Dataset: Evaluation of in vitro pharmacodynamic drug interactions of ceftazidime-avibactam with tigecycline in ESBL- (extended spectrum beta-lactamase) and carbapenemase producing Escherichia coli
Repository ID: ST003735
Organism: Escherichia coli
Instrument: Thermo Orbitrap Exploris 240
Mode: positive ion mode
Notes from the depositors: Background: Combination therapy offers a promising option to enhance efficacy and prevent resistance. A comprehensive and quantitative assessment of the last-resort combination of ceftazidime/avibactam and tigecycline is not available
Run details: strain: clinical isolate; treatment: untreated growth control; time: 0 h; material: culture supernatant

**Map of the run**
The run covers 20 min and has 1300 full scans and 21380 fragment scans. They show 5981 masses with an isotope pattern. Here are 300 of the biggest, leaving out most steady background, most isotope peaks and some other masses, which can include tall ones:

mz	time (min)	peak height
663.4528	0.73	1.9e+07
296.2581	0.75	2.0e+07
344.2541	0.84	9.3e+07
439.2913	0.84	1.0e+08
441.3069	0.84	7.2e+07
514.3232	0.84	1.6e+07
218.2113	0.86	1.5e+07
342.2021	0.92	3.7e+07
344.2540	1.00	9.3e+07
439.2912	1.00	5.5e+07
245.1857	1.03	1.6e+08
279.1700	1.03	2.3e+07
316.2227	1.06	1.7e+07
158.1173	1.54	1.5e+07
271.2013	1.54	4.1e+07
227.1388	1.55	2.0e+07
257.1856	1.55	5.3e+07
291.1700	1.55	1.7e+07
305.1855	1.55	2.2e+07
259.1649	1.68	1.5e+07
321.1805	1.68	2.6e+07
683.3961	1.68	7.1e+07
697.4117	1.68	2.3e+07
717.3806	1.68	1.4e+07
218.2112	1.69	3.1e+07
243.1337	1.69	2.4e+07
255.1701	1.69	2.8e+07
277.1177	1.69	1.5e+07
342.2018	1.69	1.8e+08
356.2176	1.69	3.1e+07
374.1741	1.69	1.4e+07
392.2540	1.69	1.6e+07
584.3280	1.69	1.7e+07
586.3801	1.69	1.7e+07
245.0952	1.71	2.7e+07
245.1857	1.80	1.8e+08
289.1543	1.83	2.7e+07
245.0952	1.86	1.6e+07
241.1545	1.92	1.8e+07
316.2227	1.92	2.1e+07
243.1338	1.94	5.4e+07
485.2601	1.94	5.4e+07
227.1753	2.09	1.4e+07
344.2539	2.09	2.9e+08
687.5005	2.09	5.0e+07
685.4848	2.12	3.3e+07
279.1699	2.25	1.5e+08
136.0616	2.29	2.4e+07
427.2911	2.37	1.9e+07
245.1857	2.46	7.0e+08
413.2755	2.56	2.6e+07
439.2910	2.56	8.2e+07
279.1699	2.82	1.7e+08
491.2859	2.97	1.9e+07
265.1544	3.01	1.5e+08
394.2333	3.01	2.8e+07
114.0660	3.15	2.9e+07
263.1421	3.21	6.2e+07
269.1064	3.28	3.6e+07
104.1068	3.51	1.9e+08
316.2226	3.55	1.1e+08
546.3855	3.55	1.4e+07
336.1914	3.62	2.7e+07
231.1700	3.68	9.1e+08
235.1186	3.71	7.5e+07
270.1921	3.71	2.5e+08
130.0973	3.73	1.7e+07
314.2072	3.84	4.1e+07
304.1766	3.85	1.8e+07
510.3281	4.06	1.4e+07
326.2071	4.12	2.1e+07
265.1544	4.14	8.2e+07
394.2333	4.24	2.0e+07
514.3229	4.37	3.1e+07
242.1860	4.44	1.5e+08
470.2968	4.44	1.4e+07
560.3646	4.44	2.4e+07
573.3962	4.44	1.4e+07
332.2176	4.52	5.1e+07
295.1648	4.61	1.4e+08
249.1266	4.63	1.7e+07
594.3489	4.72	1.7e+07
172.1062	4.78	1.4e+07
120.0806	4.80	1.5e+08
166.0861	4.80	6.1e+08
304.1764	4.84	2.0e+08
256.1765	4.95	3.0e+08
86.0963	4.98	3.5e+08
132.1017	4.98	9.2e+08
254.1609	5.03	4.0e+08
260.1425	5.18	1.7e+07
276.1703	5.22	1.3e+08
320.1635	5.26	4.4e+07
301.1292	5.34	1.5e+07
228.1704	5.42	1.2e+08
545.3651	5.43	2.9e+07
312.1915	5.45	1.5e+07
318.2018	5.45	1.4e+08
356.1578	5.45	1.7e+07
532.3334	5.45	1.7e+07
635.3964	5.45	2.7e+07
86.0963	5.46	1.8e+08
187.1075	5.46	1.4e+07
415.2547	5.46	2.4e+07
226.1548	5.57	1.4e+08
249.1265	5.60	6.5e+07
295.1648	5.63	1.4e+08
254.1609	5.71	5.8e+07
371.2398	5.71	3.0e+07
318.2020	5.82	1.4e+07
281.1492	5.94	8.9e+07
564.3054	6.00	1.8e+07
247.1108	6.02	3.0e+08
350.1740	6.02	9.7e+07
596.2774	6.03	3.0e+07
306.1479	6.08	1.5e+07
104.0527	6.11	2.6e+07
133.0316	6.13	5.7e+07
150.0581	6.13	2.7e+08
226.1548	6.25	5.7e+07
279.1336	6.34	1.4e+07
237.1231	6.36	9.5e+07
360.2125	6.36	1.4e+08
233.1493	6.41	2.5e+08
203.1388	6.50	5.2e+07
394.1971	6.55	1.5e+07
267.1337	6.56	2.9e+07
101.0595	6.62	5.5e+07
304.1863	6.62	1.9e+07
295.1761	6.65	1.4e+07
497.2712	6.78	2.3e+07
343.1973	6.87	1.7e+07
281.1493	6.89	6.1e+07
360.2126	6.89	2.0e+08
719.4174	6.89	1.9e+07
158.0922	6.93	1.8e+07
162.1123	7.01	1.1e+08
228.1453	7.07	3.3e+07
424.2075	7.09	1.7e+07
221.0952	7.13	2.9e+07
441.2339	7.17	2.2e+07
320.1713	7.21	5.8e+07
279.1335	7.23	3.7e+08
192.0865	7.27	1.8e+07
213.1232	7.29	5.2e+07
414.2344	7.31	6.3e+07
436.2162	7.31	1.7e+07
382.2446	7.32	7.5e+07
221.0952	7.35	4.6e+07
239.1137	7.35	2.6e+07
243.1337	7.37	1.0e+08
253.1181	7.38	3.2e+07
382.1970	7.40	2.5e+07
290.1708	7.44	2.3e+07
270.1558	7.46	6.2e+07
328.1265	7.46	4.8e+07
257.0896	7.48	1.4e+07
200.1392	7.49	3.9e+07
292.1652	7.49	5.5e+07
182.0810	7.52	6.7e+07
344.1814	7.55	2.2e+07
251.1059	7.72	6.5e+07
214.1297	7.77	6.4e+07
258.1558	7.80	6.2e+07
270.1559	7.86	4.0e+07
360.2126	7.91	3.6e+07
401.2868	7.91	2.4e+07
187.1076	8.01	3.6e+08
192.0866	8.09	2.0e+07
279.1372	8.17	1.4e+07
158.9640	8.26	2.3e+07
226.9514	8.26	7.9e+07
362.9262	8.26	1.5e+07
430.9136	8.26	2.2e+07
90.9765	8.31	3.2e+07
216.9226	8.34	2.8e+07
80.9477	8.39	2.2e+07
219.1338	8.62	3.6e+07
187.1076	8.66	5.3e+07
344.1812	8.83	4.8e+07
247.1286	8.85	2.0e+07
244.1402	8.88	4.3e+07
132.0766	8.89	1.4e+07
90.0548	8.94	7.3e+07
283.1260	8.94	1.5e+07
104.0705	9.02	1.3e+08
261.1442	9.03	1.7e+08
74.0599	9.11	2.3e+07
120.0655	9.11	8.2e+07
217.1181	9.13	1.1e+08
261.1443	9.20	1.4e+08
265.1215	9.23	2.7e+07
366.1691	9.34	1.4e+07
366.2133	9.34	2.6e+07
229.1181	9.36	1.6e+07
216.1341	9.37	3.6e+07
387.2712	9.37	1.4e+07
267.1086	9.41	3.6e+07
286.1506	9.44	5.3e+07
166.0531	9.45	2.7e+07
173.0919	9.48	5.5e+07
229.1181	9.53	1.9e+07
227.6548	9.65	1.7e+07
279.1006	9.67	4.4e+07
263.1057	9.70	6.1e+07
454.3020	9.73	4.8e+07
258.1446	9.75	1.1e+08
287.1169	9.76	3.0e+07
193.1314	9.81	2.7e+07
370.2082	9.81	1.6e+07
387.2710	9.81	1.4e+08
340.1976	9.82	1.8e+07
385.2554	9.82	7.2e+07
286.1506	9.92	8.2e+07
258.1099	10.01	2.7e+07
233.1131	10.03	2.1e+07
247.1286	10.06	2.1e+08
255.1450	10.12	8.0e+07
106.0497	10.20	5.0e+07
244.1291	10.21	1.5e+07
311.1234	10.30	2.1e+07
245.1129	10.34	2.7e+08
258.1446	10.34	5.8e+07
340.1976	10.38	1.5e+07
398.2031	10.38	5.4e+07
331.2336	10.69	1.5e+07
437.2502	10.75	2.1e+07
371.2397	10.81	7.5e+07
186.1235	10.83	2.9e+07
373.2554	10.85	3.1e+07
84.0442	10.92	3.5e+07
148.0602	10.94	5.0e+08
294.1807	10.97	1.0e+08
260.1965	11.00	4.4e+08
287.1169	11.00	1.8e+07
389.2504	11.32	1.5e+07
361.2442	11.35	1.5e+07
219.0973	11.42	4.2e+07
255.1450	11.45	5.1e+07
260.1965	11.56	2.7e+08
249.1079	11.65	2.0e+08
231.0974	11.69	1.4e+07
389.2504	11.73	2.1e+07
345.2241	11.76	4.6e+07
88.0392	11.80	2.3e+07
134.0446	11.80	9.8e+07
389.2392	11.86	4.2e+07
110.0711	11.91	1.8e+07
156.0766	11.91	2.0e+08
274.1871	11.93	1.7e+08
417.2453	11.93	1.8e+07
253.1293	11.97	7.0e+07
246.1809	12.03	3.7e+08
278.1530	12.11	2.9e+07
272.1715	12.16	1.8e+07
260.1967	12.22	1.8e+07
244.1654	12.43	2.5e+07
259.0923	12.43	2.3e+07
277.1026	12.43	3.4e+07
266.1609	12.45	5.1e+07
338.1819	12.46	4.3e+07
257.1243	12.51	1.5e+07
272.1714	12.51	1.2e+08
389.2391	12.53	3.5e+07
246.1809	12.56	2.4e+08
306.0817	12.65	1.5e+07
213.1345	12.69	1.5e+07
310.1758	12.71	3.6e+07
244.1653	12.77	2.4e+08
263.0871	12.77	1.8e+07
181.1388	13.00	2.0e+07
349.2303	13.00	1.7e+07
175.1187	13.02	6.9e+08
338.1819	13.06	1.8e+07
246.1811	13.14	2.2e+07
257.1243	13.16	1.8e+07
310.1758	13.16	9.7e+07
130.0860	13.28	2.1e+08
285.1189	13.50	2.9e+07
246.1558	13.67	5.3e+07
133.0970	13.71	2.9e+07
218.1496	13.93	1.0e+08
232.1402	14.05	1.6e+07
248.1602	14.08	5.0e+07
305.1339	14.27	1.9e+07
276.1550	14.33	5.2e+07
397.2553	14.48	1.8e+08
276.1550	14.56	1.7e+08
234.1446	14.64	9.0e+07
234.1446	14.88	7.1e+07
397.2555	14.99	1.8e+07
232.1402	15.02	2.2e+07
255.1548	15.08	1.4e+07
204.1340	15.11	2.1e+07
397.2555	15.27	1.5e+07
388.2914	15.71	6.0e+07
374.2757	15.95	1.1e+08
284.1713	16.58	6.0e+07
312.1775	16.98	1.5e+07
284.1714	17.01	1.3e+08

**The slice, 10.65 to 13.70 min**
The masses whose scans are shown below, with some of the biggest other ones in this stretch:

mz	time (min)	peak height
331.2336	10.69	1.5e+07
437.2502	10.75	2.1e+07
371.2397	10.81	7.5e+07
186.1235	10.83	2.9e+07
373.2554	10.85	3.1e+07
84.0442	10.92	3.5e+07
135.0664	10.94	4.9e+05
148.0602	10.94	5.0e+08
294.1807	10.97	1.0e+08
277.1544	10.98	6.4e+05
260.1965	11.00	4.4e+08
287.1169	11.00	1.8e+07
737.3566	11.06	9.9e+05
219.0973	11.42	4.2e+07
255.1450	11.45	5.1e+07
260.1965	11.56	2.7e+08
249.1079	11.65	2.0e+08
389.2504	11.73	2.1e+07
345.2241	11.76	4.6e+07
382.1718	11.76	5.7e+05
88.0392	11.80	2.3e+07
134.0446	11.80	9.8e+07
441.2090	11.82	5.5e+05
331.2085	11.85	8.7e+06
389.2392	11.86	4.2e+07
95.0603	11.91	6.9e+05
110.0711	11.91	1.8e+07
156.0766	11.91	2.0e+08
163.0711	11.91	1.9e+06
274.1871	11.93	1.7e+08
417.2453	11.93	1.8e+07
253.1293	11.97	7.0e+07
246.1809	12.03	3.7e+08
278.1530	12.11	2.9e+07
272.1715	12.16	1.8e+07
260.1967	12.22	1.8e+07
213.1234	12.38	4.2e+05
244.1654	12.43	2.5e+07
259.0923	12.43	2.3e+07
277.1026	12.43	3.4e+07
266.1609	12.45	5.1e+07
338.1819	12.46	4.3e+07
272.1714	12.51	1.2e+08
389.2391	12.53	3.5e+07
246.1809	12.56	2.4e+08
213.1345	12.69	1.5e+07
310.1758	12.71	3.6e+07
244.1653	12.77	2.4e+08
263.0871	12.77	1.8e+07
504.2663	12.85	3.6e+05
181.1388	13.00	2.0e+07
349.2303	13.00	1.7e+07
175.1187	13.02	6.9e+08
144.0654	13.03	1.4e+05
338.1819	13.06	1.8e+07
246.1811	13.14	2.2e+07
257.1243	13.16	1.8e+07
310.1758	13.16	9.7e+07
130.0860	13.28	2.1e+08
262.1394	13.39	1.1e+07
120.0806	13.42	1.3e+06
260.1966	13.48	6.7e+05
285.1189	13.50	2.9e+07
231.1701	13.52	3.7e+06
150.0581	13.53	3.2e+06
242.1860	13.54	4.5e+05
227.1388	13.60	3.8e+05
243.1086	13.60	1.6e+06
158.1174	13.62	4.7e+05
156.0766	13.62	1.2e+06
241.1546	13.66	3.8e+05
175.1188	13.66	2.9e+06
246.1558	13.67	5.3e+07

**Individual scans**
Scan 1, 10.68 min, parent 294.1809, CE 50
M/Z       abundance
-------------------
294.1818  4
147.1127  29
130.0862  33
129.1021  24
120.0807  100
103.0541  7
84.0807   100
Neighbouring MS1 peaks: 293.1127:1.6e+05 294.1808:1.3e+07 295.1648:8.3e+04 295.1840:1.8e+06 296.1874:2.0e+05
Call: Likely phenylalanyllysine, NCCCCC(NC(=O)C(N)Cc1ccccc1)C(=O)O or a close isomer (C15H23N3O3, [M+H]+). (p = 0.75).
Peak formulas, by exact mass: 84.0807 C5H10N+; 103.0541 C8H7+ loss of C7H17N3O3; 120.0807 C8H10N+ loss of C7H14N2O3; 129.1021 C6H13N2O+ loss of C9H11NO2; 130.0862 C6H12NO2+ loss of C9H12N2O; 147.1127 C6H15N2O2+ loss of C9H9NO; 294.1818 C15H24N3O3+ (precursor)

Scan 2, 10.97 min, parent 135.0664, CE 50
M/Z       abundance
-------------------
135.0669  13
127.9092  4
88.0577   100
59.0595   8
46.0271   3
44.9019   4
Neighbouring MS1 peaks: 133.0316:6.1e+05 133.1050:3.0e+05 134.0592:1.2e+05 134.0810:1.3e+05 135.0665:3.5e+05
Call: Best ion formula, uncertain: C6H7N4+. Some main peaks are unassigned, so the spectrum may be mixed.

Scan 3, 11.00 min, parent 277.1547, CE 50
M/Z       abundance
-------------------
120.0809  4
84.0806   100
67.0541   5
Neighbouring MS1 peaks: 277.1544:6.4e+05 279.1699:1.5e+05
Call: Ion formula C15H21N2O3+; adduct and structure open. (p = 0.99).
Peak formulas, by exact mass: 67.0541 C5H7+; 84.0806 C5H10N+ loss of C10H11NO3

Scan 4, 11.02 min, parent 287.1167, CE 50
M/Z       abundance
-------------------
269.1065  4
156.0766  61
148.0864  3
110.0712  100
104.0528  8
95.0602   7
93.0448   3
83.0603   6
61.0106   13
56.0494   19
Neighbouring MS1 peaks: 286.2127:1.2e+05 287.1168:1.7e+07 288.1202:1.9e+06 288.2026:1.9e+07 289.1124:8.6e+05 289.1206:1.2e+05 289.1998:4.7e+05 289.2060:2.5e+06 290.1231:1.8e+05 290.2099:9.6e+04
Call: Likely methionylhistidine, CSCCC(N)C(=O)NC(Cc1cnc[nH]1)C(=O)O or a close isomer (C11H18N4O3S, [M+H]+). (p = 0.76).
Peak formulas, by exact mass: 56.0494 C3H6N+; 61.0106 C2H5S+; 83.0603 C4H7N2+; 95.0602 C5H7N2+ loss of C6H12N2O3S; 104.0528 C4H10NS+ loss of C7H9N3O3; 110.0712 C5H8N3+ loss of C6H11NO3S; 156.0766 C6H10N3O2+ loss of C5H9NOS

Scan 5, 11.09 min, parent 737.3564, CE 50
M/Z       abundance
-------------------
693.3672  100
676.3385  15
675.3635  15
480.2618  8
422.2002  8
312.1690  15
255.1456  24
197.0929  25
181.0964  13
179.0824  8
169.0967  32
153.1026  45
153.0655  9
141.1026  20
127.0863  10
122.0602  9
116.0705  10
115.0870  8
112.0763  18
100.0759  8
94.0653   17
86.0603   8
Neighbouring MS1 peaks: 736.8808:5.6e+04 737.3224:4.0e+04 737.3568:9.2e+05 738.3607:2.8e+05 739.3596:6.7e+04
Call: Ion C34H48F3N8O7+; neutral C34H47F3N8O7, RDBE 14; structure open.
Peak formulas, by exact mass: 86.0603 C4H8NO+; 100.0759 C5H10NO+; 112.0763 C6H10NO+; 115.0870 C5H11N2O+; 116.0705 C5H10NO2+; 127.0863 C6H11N2O+; 141.1026 C7H13N2O+; 153.0655 C7H9N2O2+; 169.0967 C8H13N2O2+; 179.0824 C6H12FN2O3+; 197.0929 C6H14FN2O4+; 675.3635 C32H48FN8O7+ loss of C2F2; 676.3385 C33H46F2N6O7+•; 693.3672 C33H48F3N8O5+ loss of CO2

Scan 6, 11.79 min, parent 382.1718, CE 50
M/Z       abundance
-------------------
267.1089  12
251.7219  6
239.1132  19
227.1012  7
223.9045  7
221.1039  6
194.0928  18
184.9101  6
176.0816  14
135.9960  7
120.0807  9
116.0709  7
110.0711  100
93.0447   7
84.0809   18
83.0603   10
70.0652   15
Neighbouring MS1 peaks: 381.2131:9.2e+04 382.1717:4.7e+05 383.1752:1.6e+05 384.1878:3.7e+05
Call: Ion formula C16H24N5O6+; adduct and structure open. (p = 1.00).
Peak formulas, by exact mass: 70.0652 C4H8N+; 83.0603 C4H7N2+; 84.0809 C5H10N+; 93.0447 C5H5N2+; 110.0711 C5H8N3+; 116.0709 C5H10NO2+; 120.0807 C8H10N+; 176.0816 C9H10N3O+; 194.0928 C9H12N3O2+ loss of C7H12N2O4; 221.1039 C10H13N4O2+ loss of C6H11NO4; 239.1132 C10H15N4O3+ loss of C6H9NO3; 267.1089 C11H15N4O4+ loss of C5H9NO2

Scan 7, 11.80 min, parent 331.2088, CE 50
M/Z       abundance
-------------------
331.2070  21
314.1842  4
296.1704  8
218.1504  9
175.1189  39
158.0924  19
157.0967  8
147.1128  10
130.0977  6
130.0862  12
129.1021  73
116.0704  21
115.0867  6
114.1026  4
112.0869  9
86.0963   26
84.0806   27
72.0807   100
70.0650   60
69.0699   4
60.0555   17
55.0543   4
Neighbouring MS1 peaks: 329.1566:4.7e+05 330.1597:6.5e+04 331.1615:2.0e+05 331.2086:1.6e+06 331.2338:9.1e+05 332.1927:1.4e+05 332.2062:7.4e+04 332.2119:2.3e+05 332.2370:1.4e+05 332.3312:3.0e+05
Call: [M+H]+ of C13H26N6O4; a weak lead is glycylvalylarginine, CC(C)C(NC(=O)CN)C(=O)NC(CCCN=C(N)N)C(=O)O or something close to it. (p = 0.52).
Peak formulas, by exact mass: 55.0543 C4H7+; 70.0650 C4H8N+; 72.0807 C4H10N+; 84.0806 C5H10N+; 86.0963 C5H12N+; 112.0869 C5H10N3+; 115.0867 C5H11N2O+; 116.0704 C5H10NO2+; 129.1021 C6H13N2O+; 130.0862 C6H12NO2+; 130.0977 C5H12N3O+; 147.1128 C6H15N2O2+ loss of C7H12N4O2; 157.0967 C7H13N2O2+ loss of C6H14N4O2; 158.0924 C6H12N3O2+ loss of C7H15N3O2; 175.1189 C6H15N4O2+ loss of C7H12N2O2; 218.1504 C9H20N3O3+ loss of C4H7N3O; 331.2070 C13H27N6O4+ (precursor)

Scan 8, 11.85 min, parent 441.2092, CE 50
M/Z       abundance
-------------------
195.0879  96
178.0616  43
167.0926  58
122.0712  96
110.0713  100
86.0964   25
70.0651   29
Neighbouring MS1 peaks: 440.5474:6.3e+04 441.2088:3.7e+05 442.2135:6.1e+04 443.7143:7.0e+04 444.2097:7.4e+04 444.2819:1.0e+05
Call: C18H29N6O7+; most likely C18H28N6O7 as [M+H]+. No structure assigned. (p = 0.94).
Peak formulas, by exact mass: 70.0651 C4H8N+; 86.0964 C5H12N+; 110.0713 C5H8N3+; 122.0712 C6H8N3+; 167.0926 C7H11N4O+; 178.0616 C8H8N3O2+; 195.0879 C8H11N4O2+

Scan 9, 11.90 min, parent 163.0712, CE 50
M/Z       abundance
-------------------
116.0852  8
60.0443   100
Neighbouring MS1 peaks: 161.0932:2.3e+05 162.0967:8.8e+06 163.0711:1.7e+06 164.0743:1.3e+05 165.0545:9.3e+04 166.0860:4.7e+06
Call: C5H11N2O4+; most likely C5H10N2O4 as [M+H]+. No structure assigned. (p = 0.99).
Peak formulas, by exact mass: 60.0443 C2H6NO+ loss of C3H5NO3
Structure candidates for C5H10N2O4 [M+H]+, most likely first: Serylglycine, NC(CO)C(=O)NCC(=O)O, p=34%; Glycyl-serine, NCC(=O)NC(CO)C(=O)O, p=3%; none of these, p=63%

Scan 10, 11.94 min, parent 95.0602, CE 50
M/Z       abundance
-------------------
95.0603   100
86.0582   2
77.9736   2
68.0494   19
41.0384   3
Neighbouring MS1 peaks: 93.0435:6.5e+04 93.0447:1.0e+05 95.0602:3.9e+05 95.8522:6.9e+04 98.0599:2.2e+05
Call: C5H7N2+; most likely C5H6N2 as [M+H]+. No structure assigned. (p = 0.90).
Peak formulas, by exact mass: 41.0384 C3H5+ loss of C2H2N2; 68.0494 C4H6N+ loss of HCN; 95.0603 C5H7N2+ (precursor)
Structure candidates for C5H6N2 [M+H]+, most likely first: 4-Methylpyrimidine, Cc1ccncn1, p=15%; none of these, p=85%

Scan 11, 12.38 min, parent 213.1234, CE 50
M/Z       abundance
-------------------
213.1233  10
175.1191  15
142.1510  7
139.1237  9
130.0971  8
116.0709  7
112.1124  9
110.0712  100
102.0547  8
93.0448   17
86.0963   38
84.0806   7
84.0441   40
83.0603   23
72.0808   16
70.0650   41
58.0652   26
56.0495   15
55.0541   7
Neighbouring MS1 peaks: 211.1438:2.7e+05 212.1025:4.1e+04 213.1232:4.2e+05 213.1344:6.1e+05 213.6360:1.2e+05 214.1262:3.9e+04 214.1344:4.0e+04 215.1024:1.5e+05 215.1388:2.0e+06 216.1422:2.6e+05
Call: Best ion formula, uncertain: C10H17N2O3+. A better scan would help confirm this. (p = 0.77) The spectrum may be mixed.
Peak formulas, by exact mass: 55.0541 C4H7+ loss of C6H10N2O3; 56.0495 C3H6N+ loss of C7H11NO3; 58.0652 C3H8N+ loss of C7H9NO3; 70.0650 C4H8N+ loss of C6H9NO3; 72.0808 C4H10N+ loss of C6H7NO3; 83.0603 C4H7N2+ loss of C6H10O3; 84.0441 C4H6NO+ loss of C6H11NO2; 84.0806 C5H10N+ loss of C5H7NO3; 86.0963 C5H12N+ loss of C5H5NO3; 93.0448 C5H5N2+ loss of C5H12O3; 102.0547 C4H8NO2+ loss of C6H9NO; 112.1124 C7H14N+ loss of C3H3NO3; 116.0709 C5H10NO2+ loss of C5H7NO; 139.1237 C8H15N2+ loss of C2H2O3; 213.1233 C10H17N2O3+ (precursor)

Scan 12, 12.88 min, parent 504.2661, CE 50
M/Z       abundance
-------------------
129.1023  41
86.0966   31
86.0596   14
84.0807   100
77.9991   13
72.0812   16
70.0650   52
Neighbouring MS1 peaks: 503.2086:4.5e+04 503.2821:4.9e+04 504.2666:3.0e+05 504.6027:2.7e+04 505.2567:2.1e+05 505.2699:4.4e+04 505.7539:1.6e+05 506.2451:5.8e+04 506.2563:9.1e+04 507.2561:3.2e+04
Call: Ion formula C21H38N5O9+; adduct and structure open. A better scan would help confirm this. (p = 0.96).
Peak formulas, by exact mass: 70.0650 C4H8N+; 72.0812 C4H10N+; 84.0807 C5H10N+; 86.0596 C4H8NO+; 86.0966 C5H12N+; 129.1023 C6H13N2O+

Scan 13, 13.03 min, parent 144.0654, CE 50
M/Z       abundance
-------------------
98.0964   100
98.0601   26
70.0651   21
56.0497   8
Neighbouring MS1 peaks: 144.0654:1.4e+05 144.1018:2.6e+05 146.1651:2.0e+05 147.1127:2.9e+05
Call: C6H10NO3+; most likely C6H9NO3 as [M+H]+. No structure assigned. Some main peaks are unassigned, so the spectrum may be mixed. The spectrum may be mixed.

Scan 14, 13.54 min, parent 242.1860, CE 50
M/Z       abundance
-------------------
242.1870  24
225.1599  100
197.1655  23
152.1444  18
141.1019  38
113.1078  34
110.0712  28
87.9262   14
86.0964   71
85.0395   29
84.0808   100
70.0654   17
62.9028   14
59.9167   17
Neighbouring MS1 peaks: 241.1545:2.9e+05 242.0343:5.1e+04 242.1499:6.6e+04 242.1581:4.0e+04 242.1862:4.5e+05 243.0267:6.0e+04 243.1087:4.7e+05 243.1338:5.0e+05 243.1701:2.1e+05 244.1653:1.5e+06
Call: C12H24N3O2+; most likely C12H23N3O2 as [M+H]+. No structure assigned. (p = 0.72).
Peak formulas, by exact mass: 70.0654 C4H8N+ loss of C8H16N2O2; 84.0808 C5H10N+ loss of C7H14N2O2; 85.0395 C3H5N2O+ loss of C9H19NO; 86.0964 C5H12N+ loss of C7H12N2O2; 110.0712 C5H8N3+ loss of C7H16O2; 113.1078 C6H13N2+ loss of C6H11NO2; 141.1019 C7H13N2O+ loss of C5H11NO; 197.1655 C11H21N2O+ loss of CH3NO; 225.1599 C12H21N2O2+ loss of NH3; 242.1870 C12H24N3O2+ (precursor)
Structure candidates for C12H23N3O2 [M+H]+, most likely first: 3-(4-aminobutyl)-6-(2-methylpropyl)piperazine-2,5-dione, CC(C)CC1NC(=O)C(CCCCN)NC1=O, p=34%; 3-(4-aminobutyl)-6-[(2S)-butan-2-yl]piperazine-2,5-dione, CCC(C)C1NC(=O)C(CCCCN)NC1=O (in silico), p=12%; none of these, p=54%

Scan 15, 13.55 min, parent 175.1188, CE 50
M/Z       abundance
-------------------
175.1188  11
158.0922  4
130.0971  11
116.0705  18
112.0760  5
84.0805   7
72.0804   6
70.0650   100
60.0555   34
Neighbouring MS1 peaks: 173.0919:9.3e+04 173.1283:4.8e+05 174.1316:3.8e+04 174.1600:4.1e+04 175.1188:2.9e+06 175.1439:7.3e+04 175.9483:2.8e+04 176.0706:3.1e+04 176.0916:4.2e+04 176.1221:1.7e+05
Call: C6H14N4O2, seen as [M+H]+. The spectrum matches Arginine, NC(=N)NCCCC(N)C(=O)O (MSI level 2).
Peak formulas, by exact mass: 70.0650 C4H8N+ loss of C2H7N3O2; 72.0804 C4H10N+ loss of C2H5N3O2; 116.0705 C5H10NO2+ loss of CH5N3; 130.0971 C5H12N3O+ loss of CH3NO; 158.0922 C6H12N3O2+ loss of NH3; 175.1188 C6H15N4O2+ (precursor)

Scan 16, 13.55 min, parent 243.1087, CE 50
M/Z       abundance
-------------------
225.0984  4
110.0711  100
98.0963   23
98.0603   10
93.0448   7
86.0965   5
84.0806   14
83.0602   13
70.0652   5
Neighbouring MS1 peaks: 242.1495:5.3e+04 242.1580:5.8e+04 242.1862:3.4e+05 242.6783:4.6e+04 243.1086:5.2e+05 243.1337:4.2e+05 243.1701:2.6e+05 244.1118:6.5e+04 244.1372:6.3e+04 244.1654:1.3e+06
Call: Ion formula C9H15N4O4+; adduct and structure open. (p = 1.00).
Peak formulas, by exact mass: 70.0652 C4H8N+ loss of C5H7N3O4; 83.0602 C4H7N2+ loss of C5H8N2O4; 84.0806 C5H10N+ loss of C4H5N3O4; 86.0965 C5H12N+ loss of C4H3N3O4; 93.0448 C5H5N2+ loss of C4H10N2O4; 98.0603 C5H8NO+ loss of C4H7N3O3; 98.0963 C6H12N+ loss of C3H3N3O4; 110.0711 C5H8N3+ loss of C4H7NO4

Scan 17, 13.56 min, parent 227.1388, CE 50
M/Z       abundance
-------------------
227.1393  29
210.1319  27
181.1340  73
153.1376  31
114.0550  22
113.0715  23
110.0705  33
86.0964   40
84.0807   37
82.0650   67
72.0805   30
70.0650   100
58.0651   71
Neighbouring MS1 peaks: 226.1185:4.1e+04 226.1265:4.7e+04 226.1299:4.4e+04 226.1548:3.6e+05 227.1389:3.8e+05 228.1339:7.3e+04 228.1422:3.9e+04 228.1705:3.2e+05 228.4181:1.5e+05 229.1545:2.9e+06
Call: C11H19N2O3+; most likely C11H18N2O3 as [M+H]+. No structure assigned. (p = 0.94).
Peak formulas, by exact mass: 58.0651 C3H8N+ loss of C8H11NO3; 70.0650 C4H8N+ loss of C7H11NO3; 72.0805 C4H10N+ loss of C7H9NO3; 82.0650 C5H8N+ loss of C6H11NO3; 84.0807 C5H10N+ loss of C6H9NO3; 86.0964 C5H12N+ loss of C6H7NO3; 113.0715 C5H9N2O+ loss of C6H10O2; 114.0550 C5H8NO2+ loss of C6H11NO; 153.1376 C9H17N2+ loss of C2H2O3; 181.1340 C10H17N2O+ loss of CH2O2; 227.1393 C11H19N2O3+ (precursor)
Structure candidates for C11H18N2O3 [M+H]+, most likely first: cyclo(L-Leu-L-4-Hyp), CC(C)CC1NC(=O)C2CC(O)CN2C1=O, p=12%; CC(C)CC1NC(=O)C2C(O)CCN2C1=O, p=10%; CCC(C)C1NC(=O)C2C(O)CCN2C1=O, p=7%; CCC(C)C1NC(=O)C2CCC(O)N2C1=O, p=4%; Staphyloamide A, CCC(C)C1NC(=O)C2(O)CCCN2C1=O, p=4%; none of these, p=63%

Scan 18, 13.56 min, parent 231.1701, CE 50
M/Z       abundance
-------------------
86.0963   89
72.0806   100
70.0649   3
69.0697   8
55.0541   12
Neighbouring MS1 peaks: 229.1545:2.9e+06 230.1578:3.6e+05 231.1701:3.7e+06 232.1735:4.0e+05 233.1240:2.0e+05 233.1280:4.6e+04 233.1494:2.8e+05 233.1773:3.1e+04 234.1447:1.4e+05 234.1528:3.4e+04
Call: Neutral formula C11H22N2O3 ([M+H]+); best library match ValylIsoleucine, SMILES CCC(C)C(NC(=O)C(N)C(C)C)C(=O)O. The spectrum does not separate it from Leucylvaline (CC(C)CC(N)C(=O)NC(C(=O)O)C(C)C).
Peak formulas, by exact mass: 55.0541 C4H7+ loss of C7H16N2O3; 70.0649 C4H8N+ loss of C7H15NO3; 72.0806 C4H10N+ loss of C7H13NO3; 86.0963 C5H12N+ loss of C6H11NO3

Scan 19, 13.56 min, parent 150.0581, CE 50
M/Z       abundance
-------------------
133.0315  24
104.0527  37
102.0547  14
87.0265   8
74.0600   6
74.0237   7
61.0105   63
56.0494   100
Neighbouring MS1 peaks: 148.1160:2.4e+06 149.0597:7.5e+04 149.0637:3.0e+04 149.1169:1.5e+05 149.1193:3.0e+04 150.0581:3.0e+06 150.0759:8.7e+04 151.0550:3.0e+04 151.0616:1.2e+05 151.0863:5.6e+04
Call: Putatively Methionine (C5H11NO2S, [M+H]+): CSCCC(N)C(=O)O.
Peak formulas, by exact mass: 56.0494 C3H6N+ loss of C2H6O2S; 61.0105 C2H5S+ loss of C3H7NO2; 74.0237 C2H4NO2+ loss of C3H8S; 74.0600 C3H8NO+ loss of C2H4OS; 87.0265 C4H7S+ loss of CH5NO2; 102.0547 C4H8NO2+ loss of CH4S; 104.0527 C4H10NS+ loss of CH2O2; 133.0315 C5H9O2S+ loss of NH3

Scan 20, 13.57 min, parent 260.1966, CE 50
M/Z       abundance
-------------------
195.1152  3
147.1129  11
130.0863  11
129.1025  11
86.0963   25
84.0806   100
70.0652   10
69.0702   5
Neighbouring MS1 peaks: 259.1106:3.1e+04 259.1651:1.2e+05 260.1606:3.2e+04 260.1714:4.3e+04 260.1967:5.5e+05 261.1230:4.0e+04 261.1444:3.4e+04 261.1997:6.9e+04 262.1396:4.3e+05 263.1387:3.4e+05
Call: C12H26N3O3+; most likely C12H25N3O3 as [M+H]+. No structure assigned. (p = 0.98).
Peak formulas, by exact mass: 69.0702 C5H9+ loss of C7H17N3O3; 70.0652 C4H8N+ loss of C8H18N2O3; 84.0806 C5H10N+ loss of C7H16N2O3; 86.0963 C5H12N+ loss of C7H14N2O3; 129.1025 C6H13N2O+ loss of C6H13NO2; 130.0863 C6H12NO2+ loss of C6H14N2O; 147.1129 C6H15N2O2+ loss of C6H11NO

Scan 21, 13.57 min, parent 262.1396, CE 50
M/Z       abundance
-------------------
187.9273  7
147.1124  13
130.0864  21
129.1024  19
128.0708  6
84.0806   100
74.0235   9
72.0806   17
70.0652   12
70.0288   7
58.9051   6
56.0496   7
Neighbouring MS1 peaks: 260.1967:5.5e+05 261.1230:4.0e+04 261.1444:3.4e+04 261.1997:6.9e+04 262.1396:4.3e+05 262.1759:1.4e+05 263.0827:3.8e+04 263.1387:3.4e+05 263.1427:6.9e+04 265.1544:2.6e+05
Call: C10H20N3O5+; most likely C10H19N3O5 as [M+H]+. No structure assigned. (p = 0.93).
Peak formulas, by exact mass: 56.0496 C3H6N+; 70.0288 C3H4NO+ loss of C7H16N2O4; 70.0652 C4H8N+ loss of C6H12N2O5; 72.0806 C4H10N+ loss of C6H10N2O5; 74.0235 C2H4NO2+ loss of C8H16N2O3; 84.0806 C5H10N+ loss of C5H10N2O5; 128.0708 C6H10NO2+ loss of C4H10N2O3; 129.1024 C6H13N2O+ loss of C4H7NO4; 130.0864 C6H12NO2+ loss of C4H8N2O3; 147.1124 C6H15N2O2+ loss of C4H5NO3

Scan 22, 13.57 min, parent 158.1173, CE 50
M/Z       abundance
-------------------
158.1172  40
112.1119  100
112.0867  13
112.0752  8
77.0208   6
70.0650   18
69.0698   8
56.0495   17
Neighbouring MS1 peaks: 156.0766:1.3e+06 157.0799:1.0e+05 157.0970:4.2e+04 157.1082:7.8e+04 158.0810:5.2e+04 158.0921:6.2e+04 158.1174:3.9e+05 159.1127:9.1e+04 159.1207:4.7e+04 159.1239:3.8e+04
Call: C8H16NO2+; most likely C8H15NO2 as [M+H]+. No structure assigned. (p = 0.83).
Peak formulas, by exact mass: 56.0495 C3H6N+ loss of C5H10O2; 69.0698 C5H9+ loss of C3H7NO2; 70.0650 C4H8N+ loss of C4H8O2; 112.0752 C6H10NO+ loss of C2H6O; 112.1119 C7H14N+ loss of CH2O2; 158.1172 C8H16NO2+ (precursor)
Structure candidates for C8H15NO2 [M+H]+, most likely first: 2-(ethenylamino)-4-methylpentanoic acid, C=CNC(CC(C)C)C(=O)O, p=18%; 2-methyl-4-(2-methylpropyl)-1,3-oxazolidin-5-one, CC(C)CC1NC(C)OC1=O, p=9%; 2-(pentylideneamino)propanoic acid, CCCCC=NC(C)C(=O)O, p=6%; C=CNC(C(=O)O)C(C)CC (in silico), p=5%; none of these, p=62%

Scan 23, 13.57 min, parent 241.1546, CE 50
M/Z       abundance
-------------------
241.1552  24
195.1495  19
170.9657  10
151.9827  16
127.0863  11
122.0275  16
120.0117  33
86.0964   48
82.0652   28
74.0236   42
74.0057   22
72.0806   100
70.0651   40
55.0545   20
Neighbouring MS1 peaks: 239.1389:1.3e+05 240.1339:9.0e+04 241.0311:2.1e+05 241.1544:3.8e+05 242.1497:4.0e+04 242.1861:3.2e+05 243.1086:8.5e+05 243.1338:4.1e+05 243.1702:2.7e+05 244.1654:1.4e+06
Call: Best ion formula, uncertain: C12H21N2O3+. (p = 0.61).
Peak formulas, by exact mass: 55.0545 C4H7+ loss of C8H14N2O3; 70.0651 C4H8N+ loss of C8H13NO3; 72.0806 C4H10N+ loss of C8H11NO3; 74.0236 C2H4NO2+ loss of C10H17NO; 82.0652 C5H8N+ loss of C7H13NO3; 86.0964 C5H12N+ loss of C7H9NO3; 127.0863 C6H11N2O+ loss of C6H10O2; 195.1495 C11H19N2O+ loss of CH2O2; 241.1552 C12H21N2O3+ (precursor)

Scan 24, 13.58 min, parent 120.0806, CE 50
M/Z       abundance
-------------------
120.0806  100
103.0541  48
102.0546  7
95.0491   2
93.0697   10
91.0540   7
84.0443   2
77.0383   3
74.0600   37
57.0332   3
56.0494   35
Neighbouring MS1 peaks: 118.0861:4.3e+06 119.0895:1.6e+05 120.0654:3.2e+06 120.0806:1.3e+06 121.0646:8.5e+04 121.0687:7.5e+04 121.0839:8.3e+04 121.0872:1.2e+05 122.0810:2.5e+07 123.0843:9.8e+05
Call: Ion formula C8H10N+; adduct and structure open. May be an in-source fragment. (p = 1.00).
Peak formulas, by exact mass: 56.0494 C3H6N+ loss of C5H4; 77.0383 C6H5+ loss of C2H5N; 91.0540 C7H7+ loss of CH3N; 93.0697 C7H9+ loss of HCN; 103.0541 C8H7+ loss of NH3; 120.0806 C8H10N+ (precursor)

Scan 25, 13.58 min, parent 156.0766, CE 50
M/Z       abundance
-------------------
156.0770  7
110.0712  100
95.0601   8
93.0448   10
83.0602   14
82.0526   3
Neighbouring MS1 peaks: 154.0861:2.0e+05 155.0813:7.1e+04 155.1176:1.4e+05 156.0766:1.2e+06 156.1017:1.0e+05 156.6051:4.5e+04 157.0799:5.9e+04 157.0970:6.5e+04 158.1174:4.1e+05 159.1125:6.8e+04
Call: C6H9N3O2, seen as [M+H]+. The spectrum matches histidine, NC(Cc1cnc[nH]1)C(=O)O (MSI level 2).
Peak formulas, by exact mass: 83.0602 C4H7N2+ loss of C2H3NO2; 93.0448 C5H5N2+ loss of CH5NO2; 95.0601 C5H7N2+ loss of CH3NO2; 110.0712 C5H8N3+ histidine immonium; 156.0770 C6H10N3O2+ (precursor)

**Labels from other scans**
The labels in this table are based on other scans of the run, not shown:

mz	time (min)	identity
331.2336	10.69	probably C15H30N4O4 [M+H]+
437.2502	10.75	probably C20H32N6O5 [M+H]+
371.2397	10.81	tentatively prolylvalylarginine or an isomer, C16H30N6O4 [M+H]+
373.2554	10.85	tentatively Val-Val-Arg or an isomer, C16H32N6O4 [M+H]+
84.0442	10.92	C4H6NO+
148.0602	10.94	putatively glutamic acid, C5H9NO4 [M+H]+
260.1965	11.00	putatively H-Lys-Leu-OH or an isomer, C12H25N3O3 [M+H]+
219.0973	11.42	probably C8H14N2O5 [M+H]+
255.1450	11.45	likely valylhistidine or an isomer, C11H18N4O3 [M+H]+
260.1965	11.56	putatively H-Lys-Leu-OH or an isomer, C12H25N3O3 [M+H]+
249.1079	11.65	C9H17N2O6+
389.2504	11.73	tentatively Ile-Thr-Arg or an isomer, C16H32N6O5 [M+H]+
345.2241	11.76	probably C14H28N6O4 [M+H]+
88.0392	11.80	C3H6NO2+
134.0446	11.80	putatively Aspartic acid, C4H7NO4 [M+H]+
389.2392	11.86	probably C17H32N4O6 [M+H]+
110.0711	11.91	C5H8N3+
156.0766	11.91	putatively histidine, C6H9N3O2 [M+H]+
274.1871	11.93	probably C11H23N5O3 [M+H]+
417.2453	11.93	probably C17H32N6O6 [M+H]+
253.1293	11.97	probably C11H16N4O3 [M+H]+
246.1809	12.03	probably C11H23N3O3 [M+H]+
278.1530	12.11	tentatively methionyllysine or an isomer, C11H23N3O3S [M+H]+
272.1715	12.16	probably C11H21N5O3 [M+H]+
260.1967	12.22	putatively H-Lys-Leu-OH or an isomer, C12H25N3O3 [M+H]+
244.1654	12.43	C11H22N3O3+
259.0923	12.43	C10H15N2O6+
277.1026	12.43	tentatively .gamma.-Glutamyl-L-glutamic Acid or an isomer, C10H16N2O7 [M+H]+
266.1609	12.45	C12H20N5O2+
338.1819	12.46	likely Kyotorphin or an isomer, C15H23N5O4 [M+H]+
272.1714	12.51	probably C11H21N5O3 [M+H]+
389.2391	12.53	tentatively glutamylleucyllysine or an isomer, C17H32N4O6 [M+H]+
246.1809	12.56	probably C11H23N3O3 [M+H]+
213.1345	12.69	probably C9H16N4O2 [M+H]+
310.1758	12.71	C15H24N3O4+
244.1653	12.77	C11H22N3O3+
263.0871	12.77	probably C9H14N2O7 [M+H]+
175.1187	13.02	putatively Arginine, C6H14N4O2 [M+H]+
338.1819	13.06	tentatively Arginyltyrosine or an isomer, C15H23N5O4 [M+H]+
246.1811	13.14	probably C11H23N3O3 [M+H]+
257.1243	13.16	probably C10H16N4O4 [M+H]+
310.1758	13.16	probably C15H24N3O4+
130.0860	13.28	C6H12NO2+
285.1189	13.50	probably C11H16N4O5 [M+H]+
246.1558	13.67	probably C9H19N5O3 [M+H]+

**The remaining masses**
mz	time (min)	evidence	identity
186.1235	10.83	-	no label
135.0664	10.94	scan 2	tentatively C6H7N4+ (the spectrum may be mixed)
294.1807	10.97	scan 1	likely phenylalanyllysine or an isomer, C15H23N3O3 [M+H]+
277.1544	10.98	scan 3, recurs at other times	C15H21N2O3+ (perhaps background, or a peak's tail)
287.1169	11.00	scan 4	likely methionylhistidine or an isomer, C11H18N4O3S [M+H]+
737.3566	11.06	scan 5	C34H48F3N8O7+
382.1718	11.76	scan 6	C16H24N5O6+
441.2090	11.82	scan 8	probably C18H28N6O7 [M+H]+
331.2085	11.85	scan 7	tentatively glycylvalylarginine or an isomer, C13H26N6O4 [M+H]+
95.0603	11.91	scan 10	probably C5H6N2 [M+H]+
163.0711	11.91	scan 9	probably C5H10N2O4 [M+H]+
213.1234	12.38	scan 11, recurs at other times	tentatively C10H17N2O3+ (the spectrum may be mixed) (perhaps background, or a peak's tail)
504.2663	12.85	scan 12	probably C21H38N5O9+
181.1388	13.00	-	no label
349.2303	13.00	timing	probably [2M+H]+ of the molecule that gives 175.1187 (putatively Arginine)
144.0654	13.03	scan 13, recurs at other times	probably C6H9NO3 [M+H]+ (the spectrum may be mixed) (perhaps background, or a peak's tail)
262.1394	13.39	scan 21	probably C10H19N3O5 [M+H]+
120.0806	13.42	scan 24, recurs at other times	C8H10N+ (perhaps background, or a peak's tail)
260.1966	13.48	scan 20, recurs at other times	probably C12H25N3O3 [M+H]+ (perhaps background, or a peak's tail)
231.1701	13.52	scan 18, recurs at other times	putatively ValylIsoleucine or an isomer, C11H22N2O3 [M+H]+ (perhaps background, or a peak's tail)
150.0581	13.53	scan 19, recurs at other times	putatively Methionine, C5H11NO2S [M+H]+ (perhaps background, or a peak's tail)
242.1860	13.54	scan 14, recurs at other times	probably C12H23N3O2 [M+H]+ (perhaps background, or a peak's tail)
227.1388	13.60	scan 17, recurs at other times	probably C11H18N2O3 [M+H]+ (perhaps background, or a peak's tail)
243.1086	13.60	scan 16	C9H15N4O4+
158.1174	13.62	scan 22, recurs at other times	probably C8H15NO2 [M+H]+ (perhaps background, or a peak's tail)
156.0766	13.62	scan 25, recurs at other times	putatively histidine, C6H9N3O2 [M+H]+ (perhaps background, or a peak's tail)
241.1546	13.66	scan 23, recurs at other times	tentatively C12H21N2O3+ (perhaps background, or a peak's tail)
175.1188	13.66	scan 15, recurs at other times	putatively Arginine, C6H14N4O2 [M+H]+ (perhaps background, or a peak's tail)

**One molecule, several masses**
- At 13.02 min, 2 masses probably come from one molecule, putatively Arginine (C6H14N4O2): 175.1187 [M+H]+ and 349.2303 [2M+H]+.